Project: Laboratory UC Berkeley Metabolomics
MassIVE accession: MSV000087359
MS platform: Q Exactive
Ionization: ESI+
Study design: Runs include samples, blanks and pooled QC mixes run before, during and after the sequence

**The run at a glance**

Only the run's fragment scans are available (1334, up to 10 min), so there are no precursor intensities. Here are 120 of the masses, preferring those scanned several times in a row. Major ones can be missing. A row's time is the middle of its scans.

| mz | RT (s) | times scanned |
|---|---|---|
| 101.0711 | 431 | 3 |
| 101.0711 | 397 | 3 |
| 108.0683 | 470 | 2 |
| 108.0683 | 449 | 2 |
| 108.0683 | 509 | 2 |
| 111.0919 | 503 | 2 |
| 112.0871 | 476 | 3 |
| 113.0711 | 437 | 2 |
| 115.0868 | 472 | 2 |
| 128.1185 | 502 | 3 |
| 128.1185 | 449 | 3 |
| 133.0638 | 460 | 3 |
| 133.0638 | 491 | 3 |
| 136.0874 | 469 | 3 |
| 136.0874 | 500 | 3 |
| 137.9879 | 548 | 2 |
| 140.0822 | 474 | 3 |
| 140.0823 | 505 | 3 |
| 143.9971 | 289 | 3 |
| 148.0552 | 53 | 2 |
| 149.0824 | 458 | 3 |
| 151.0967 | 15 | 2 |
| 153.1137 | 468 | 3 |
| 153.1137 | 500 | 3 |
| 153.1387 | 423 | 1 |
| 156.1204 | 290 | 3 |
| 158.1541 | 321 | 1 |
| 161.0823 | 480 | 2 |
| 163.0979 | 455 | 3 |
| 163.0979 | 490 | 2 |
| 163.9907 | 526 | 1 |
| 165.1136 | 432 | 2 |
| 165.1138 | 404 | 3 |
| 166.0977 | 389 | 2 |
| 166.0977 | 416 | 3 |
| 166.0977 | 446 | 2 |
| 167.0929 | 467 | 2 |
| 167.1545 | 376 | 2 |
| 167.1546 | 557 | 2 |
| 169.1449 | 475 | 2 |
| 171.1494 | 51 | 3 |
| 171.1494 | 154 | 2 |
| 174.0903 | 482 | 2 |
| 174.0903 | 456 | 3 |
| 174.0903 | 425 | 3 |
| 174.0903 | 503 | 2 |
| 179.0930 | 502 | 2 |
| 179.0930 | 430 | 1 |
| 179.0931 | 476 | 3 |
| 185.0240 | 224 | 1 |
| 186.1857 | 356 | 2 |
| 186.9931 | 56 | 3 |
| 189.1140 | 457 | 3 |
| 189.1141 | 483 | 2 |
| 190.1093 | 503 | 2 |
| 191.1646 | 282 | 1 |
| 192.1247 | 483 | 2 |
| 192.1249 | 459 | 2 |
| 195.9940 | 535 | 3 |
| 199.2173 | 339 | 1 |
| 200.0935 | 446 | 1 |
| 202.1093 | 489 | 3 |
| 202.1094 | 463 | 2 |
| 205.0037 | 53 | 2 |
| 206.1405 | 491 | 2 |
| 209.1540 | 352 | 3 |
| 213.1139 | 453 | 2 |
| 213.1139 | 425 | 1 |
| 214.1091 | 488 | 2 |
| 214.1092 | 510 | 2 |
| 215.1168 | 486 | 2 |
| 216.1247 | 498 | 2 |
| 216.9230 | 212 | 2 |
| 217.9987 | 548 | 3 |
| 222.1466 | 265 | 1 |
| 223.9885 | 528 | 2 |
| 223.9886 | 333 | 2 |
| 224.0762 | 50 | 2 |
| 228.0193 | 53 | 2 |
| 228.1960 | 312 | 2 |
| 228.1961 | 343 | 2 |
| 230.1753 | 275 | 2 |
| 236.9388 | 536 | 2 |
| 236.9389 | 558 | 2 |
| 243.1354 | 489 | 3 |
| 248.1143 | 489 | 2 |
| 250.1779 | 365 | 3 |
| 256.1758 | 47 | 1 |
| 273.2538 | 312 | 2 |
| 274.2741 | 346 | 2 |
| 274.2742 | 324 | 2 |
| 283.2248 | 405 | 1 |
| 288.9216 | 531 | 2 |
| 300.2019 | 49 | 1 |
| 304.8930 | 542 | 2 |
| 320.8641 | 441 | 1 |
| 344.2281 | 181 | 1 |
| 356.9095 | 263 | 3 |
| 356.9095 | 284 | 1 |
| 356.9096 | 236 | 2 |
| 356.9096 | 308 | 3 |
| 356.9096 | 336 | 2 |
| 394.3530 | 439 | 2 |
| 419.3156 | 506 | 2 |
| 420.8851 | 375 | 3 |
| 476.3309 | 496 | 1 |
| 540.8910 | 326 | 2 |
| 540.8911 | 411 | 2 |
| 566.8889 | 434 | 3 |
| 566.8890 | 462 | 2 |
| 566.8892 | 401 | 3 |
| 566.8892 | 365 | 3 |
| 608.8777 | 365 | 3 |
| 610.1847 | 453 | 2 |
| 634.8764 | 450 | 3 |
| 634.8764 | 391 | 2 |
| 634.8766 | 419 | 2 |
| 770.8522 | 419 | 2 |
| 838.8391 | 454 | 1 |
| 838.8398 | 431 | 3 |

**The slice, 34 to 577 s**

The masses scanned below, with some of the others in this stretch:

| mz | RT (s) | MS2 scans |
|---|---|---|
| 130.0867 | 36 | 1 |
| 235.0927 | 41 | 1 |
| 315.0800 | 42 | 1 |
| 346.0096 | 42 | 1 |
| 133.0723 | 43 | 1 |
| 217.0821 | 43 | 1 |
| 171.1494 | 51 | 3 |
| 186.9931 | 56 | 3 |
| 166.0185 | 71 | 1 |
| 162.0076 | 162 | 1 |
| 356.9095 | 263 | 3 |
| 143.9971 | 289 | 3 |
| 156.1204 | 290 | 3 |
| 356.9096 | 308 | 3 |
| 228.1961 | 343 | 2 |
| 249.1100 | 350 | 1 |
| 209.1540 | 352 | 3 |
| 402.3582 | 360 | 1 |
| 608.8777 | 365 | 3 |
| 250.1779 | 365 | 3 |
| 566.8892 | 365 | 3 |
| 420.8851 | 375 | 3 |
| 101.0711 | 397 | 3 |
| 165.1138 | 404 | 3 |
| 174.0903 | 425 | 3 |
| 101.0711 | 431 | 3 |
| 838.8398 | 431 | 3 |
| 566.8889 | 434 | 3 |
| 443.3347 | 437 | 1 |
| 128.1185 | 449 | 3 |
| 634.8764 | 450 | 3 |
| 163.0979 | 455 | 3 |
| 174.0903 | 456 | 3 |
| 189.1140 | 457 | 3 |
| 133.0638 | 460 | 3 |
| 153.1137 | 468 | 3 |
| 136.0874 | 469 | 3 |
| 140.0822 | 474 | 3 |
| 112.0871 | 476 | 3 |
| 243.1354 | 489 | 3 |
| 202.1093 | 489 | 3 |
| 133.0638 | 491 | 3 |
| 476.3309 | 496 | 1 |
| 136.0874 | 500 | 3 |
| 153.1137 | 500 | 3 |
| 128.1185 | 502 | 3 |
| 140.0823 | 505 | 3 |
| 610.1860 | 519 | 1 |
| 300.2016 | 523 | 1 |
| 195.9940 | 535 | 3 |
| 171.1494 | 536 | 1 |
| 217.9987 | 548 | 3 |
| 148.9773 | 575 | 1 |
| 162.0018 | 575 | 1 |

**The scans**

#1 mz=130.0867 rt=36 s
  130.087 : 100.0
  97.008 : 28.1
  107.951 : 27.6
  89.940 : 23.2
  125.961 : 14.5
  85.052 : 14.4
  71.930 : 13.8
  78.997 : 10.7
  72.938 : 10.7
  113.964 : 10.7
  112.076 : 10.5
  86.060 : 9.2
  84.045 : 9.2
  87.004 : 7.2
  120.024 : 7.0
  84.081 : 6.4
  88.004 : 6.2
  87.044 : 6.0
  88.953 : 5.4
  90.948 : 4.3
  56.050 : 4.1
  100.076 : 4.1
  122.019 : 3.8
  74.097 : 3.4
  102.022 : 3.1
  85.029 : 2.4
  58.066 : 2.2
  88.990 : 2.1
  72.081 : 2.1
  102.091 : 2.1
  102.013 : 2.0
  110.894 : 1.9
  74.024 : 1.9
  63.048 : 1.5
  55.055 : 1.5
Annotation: Likely formula C6H11NO2 ([M+H]+, ion C6H12NO2+). Much of the strong signal is not assigned to this ion.

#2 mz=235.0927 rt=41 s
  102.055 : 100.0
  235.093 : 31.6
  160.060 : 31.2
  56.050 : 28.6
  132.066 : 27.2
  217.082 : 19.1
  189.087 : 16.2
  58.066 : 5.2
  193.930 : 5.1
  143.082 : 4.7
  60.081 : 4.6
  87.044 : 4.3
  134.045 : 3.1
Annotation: [M+H]+ of C8H14N2O6, probably Ethylenediaminetriacetic acid, O=C(O)CNCCN(CC(=O)O)CC(=O)O. Likely class: Carboxylic acids and derivatives.
Candidates for C8H14N2O6 [M+H]+, with the chance of each:
  0.70 Ethylenediaminetriacetic acid, O=C(O)CNCCN(CC(=O)O)CC(=O)O
  0.30 something else
Annotated peaks:
  235.093 C8H15N2O6+ precursor
  217.082 C8H13N2O5+ loss of H2O
  189.087 C7H13N2O4+ loss of CH2O2
  160.060 C6H10NO4+ loss of C2H5NO2
  143.082 C6H11N2O2+ loss of C2H4O4
  132.066 C5H10NO3+ loss of C3H5NO3
  102.055 C4H8NO2+ loss of C4H7NO4
  87.044 C4H7O2+ loss of C4H8N2O4
  60.081 C3H10N+ loss of C5H5NO6
  58.066 C3H8N+ loss of C5H7NO6
  56.050 C3H6N+ loss of C5H9NO6

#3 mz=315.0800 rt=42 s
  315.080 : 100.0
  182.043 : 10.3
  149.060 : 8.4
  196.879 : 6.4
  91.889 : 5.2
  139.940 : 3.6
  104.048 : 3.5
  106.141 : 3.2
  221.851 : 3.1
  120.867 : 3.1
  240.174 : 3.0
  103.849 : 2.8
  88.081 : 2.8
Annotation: Composition C10H16N2NaO8+; not identified further. This scan alone may not settle the call.

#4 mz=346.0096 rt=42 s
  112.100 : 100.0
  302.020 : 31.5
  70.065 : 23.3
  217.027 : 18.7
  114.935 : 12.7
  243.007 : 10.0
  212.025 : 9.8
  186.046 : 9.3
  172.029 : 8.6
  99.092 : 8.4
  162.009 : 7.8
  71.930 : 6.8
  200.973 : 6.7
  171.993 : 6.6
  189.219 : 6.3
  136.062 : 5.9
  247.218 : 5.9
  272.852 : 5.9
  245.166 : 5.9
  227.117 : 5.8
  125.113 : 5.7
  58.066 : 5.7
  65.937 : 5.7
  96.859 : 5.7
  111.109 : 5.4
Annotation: Mass differences fit CO2 to 302.020. Fragments with one fitting formula: 99.092 C5H11N2+, 70.065 C4H8N+, 58.066 C3H8N+. Often a marker: 70.065 (proline immonium); isomers are possible.

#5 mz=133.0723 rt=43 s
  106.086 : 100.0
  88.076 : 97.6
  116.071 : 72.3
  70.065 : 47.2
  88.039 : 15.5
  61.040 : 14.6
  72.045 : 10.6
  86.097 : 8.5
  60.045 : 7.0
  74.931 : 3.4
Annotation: Fragments with one fitting formula: 116.071 C5H10NO2+, 88.076 C4H10NO+, 88.039 C3H6NO2+, 72.045 C3H6NO+, 70.065 C4H8N+, 60.045 C2H6NO+. Often a marker: 70.065 (proline immonium); isomers are possible.

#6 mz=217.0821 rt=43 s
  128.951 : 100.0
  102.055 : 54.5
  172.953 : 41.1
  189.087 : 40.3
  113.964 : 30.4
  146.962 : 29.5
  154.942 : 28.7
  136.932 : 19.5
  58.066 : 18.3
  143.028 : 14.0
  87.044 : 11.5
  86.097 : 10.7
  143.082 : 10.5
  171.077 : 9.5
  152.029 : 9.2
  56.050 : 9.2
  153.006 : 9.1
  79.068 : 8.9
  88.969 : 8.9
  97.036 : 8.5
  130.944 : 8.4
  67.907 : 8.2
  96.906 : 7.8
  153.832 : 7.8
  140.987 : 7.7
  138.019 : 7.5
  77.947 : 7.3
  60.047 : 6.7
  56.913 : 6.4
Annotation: Comes out with scan 2, and together they fit one molecule, C8H14N2O6, as [M+H]+ there and [M+H-H2O]+ here. So this ion is probably C8H13N2O5+.

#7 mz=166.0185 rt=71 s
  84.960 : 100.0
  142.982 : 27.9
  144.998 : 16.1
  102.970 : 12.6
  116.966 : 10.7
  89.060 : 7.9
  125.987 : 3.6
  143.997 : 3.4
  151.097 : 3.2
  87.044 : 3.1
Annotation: Reads as inorganic or metal-containing ion.

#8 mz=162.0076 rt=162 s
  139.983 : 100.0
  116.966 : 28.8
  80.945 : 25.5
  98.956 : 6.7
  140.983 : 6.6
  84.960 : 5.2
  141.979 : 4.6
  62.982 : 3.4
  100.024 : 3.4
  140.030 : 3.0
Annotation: Reads as inorganic or metal-containing ion.

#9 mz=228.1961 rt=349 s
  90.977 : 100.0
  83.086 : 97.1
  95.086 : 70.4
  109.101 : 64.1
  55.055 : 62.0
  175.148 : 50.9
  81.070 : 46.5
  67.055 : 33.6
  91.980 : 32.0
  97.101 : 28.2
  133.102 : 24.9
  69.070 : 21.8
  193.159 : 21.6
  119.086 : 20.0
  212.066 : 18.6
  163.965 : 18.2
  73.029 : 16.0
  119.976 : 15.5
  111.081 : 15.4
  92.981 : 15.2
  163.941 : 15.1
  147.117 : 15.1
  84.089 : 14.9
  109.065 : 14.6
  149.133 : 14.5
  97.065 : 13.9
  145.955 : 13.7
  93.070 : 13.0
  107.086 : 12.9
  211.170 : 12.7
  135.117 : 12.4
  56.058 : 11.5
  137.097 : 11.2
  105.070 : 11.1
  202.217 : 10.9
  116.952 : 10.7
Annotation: Composition C13H26NO2+; not identified further.
Annotated peaks:
  211.170 C13H23O2+ loss of NH3
  193.159 C13H21O+ loss of H2O + NH3
  175.148 C13H19+ loss of 2 H2O + NH3
  149.133 C11H17+
  147.117 C11H15+
  135.117 C10H15+
  133.102 C10H13+
  119.086 C9H11+
  111.081 C7H11O+ loss of C6H15NO
  109.101 C8H13+ loss of C5H13NO2
  109.065 C7H9O+
  107.086 C8H11+
  105.070 C8H9+
  97.101 C7H13+ loss of C6H13NO2
  97.065 C6H9O+ loss of C7H17NO
  95.086 C7H11+ loss of C6H15NO2
  93.070 C7H9+
  83.086 C6H11+ loss of C7H15NO2
  81.070 C6H9+ loss of C7H17NO2
  73.029 C3H5O2+ loss of C10H21N
  69.070 C5H9+ loss of C8H17NO2
  67.055 C5H7+ loss of C8H19NO2
  55.055 C4H7+ loss of C9H19NO2

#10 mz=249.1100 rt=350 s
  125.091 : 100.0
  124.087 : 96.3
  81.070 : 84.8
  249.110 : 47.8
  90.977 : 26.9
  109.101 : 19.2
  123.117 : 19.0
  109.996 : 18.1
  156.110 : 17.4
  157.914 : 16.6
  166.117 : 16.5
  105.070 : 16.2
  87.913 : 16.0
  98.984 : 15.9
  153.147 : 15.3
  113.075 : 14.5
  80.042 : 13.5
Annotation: Composition C12H18NaO4+; not identified further. Another ion of the same compound would help confirm this.

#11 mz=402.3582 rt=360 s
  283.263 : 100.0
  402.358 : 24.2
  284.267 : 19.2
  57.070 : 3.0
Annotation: Tentatively 2-hexadecanoyloxyethyl-bis(2-hydroxyethyl)-methylazanium, CCCCCCCCCCCCCCCC(=O)OCC[N+](C)(CCO)CCO or a related isomer (C23H48NO4, [M]+).
Annotated peaks:
  402.358 C23H48NO4+ precursor
  283.263 C18H35O2+ loss of C5H13NO2

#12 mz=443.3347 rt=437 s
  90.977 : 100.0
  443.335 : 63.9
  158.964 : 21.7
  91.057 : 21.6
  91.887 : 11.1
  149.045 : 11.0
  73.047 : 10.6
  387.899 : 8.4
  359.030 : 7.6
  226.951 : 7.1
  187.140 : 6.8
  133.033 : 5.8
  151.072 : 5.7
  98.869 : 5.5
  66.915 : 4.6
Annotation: Ion formula probably C23H48NaO6+. Another ion of the same compound would help confirm this. Much of the strong signal is not assigned to this ion.

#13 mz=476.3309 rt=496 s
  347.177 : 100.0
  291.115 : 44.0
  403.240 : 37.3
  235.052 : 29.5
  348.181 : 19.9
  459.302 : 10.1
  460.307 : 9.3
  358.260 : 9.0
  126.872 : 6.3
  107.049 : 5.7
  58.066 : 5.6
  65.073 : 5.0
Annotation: Tentatively bis(2,4-ditert-butylphenyl) hydrogen phosphite, CC(C)(C)c1ccc(OP(O)Oc2ccc(C(C)(C)C)cc2C(C)(C)C)c(C(C)(C)C)c1 (C28H43O3P, [M+NH4]+). Likely class: Benzene and substituted derivatives.
Candidates for C28H43O3P [M+NH4]+, with the chance of each:
  0.57 bis(2,4-ditert-butylphenyl) hydrogen phosphite, CC(C)(C)c1ccc(OP(O)Oc2ccc(C(C)(C)C)cc2C(C)(C)C)c(C(C)(C)C)c1
  0.43 something else
Annotated peaks:
  459.302 C28H44O3P+ loss of NH3
  403.240 C24H36O3P+ loss of C4H11N
  347.177 C20H28O3P+ loss of C8H19N
  291.115 C16H20O3P+ loss of C12H27N
  235.052 C12H12O3P+

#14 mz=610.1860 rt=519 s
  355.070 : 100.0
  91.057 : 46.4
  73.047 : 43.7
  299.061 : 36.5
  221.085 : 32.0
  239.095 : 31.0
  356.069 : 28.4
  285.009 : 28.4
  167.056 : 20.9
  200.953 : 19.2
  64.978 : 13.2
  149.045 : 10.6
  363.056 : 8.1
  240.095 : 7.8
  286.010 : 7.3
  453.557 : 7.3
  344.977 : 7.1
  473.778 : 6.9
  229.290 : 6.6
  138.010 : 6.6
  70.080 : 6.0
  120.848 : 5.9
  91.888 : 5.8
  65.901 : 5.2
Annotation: Reads as siloxane background ion.

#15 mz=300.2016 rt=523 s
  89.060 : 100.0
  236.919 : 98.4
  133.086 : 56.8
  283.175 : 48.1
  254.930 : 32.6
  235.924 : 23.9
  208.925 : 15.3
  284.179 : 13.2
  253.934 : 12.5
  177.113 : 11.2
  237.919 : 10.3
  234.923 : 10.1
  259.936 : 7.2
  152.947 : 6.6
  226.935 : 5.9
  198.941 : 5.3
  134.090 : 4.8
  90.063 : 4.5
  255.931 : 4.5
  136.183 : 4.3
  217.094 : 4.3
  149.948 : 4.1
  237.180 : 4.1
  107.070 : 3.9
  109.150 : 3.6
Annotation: Ion formula probably C12H30NO7+. This scan alone may not settle the call. Much of the strong signal is not assigned to this ion.

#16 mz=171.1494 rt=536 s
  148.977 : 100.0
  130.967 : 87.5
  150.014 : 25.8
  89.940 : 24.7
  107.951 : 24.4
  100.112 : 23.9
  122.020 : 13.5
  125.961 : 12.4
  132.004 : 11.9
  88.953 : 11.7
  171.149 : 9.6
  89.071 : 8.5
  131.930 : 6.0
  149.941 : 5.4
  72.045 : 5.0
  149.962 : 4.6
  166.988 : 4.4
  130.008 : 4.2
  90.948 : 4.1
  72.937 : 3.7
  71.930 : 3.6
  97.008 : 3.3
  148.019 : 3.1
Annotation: Ion formula probably C9H19N2O+. This scan alone may not settle the call. Much of the strong signal is not assigned to this ion.

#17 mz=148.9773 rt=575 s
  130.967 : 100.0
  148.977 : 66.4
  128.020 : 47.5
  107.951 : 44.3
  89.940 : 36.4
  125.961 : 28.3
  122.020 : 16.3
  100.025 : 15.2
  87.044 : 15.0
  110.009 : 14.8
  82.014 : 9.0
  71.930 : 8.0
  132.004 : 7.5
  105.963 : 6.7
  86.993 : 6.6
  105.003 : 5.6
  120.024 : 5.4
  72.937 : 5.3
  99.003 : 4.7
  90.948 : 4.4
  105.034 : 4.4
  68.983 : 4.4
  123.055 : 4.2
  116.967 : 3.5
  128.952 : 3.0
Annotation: Reads as inorganic or metal-containing ion.

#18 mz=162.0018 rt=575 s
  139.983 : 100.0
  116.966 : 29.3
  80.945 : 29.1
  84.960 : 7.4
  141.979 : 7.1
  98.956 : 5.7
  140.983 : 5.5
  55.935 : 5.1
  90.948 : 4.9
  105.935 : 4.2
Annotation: Reads as inorganic or metal-containing ion.

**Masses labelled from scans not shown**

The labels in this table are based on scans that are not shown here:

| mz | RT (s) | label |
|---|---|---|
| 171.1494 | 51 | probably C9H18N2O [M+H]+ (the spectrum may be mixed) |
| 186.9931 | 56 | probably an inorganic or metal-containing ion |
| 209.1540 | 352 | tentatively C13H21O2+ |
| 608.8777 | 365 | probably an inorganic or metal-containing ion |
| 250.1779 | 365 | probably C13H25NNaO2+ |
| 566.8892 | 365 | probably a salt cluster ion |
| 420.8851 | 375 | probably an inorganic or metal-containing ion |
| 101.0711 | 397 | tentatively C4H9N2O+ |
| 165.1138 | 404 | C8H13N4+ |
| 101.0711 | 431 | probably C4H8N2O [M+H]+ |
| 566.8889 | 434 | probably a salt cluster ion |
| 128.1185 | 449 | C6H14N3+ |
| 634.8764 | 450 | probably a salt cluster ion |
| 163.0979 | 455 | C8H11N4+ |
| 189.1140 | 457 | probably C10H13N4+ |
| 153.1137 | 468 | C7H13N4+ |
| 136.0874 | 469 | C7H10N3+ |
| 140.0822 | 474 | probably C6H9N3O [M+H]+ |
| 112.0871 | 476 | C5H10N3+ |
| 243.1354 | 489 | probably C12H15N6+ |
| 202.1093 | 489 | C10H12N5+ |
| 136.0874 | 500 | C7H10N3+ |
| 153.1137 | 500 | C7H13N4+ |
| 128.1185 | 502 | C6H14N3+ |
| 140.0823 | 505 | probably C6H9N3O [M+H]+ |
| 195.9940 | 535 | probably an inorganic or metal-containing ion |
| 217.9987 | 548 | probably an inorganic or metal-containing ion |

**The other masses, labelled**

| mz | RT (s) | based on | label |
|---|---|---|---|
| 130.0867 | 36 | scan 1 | probably C6H11NO2 [M+H]+ (the spectrum may be mixed) |
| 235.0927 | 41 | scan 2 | likely Ethylenediaminetriacetic acid, C8H14N2O6 [M+H]+ |
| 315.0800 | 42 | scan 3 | probably C10H16N2NaO8+ |
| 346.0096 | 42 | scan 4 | unlabelled |
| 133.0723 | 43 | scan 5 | unlabelled |
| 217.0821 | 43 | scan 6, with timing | probably [M+H-H2O]+ of the molecule that gives 235.0927 (likely Ethylenediaminetriacetic acid) |
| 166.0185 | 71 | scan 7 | probably an inorganic or metal-containing ion |
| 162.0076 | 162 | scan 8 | probably an inorganic or metal-containing ion |
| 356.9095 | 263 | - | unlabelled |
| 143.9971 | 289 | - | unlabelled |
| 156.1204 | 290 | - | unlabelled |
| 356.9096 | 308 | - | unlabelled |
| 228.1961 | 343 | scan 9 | C13H26NO2+ |
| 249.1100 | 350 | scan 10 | probably C12H18NaO4+ |
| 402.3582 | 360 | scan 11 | tentatively 2-hexadecanoyloxyethyl-bis(2-hydroxyethyl)-methylazanium or an isomer, C23H48NO4 [M]+, usually a lab contaminant |
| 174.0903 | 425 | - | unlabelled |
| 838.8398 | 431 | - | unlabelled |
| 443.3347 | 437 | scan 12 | tentatively C23H48NaO6+ (the spectrum may be mixed) |
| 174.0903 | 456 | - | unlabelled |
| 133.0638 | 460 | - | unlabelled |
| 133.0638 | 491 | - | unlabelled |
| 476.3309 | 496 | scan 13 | tentatively bis(2,4-ditert-butylphenyl) hydrogen phosphite, C28H43O3P [M+NH4]+, usually a lab contaminant |
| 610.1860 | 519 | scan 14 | probably a siloxane background ion |
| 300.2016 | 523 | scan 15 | tentatively C12H30NO7+ (the spectrum may be mixed) |
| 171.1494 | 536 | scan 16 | tentatively C9H19N2O+ (the spectrum may be mixed) |
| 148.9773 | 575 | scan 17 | probably an inorganic or metal-containing ion |
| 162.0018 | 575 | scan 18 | probably an inorganic or metal-containing ion |

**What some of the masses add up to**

- At 41 s, 2 masses probably come from one molecule, likely Ethylenediaminetriacetic acid (C8H14N2O6): 235.0927 [M+H]+ and 217.0821 [M+H-H2O]+.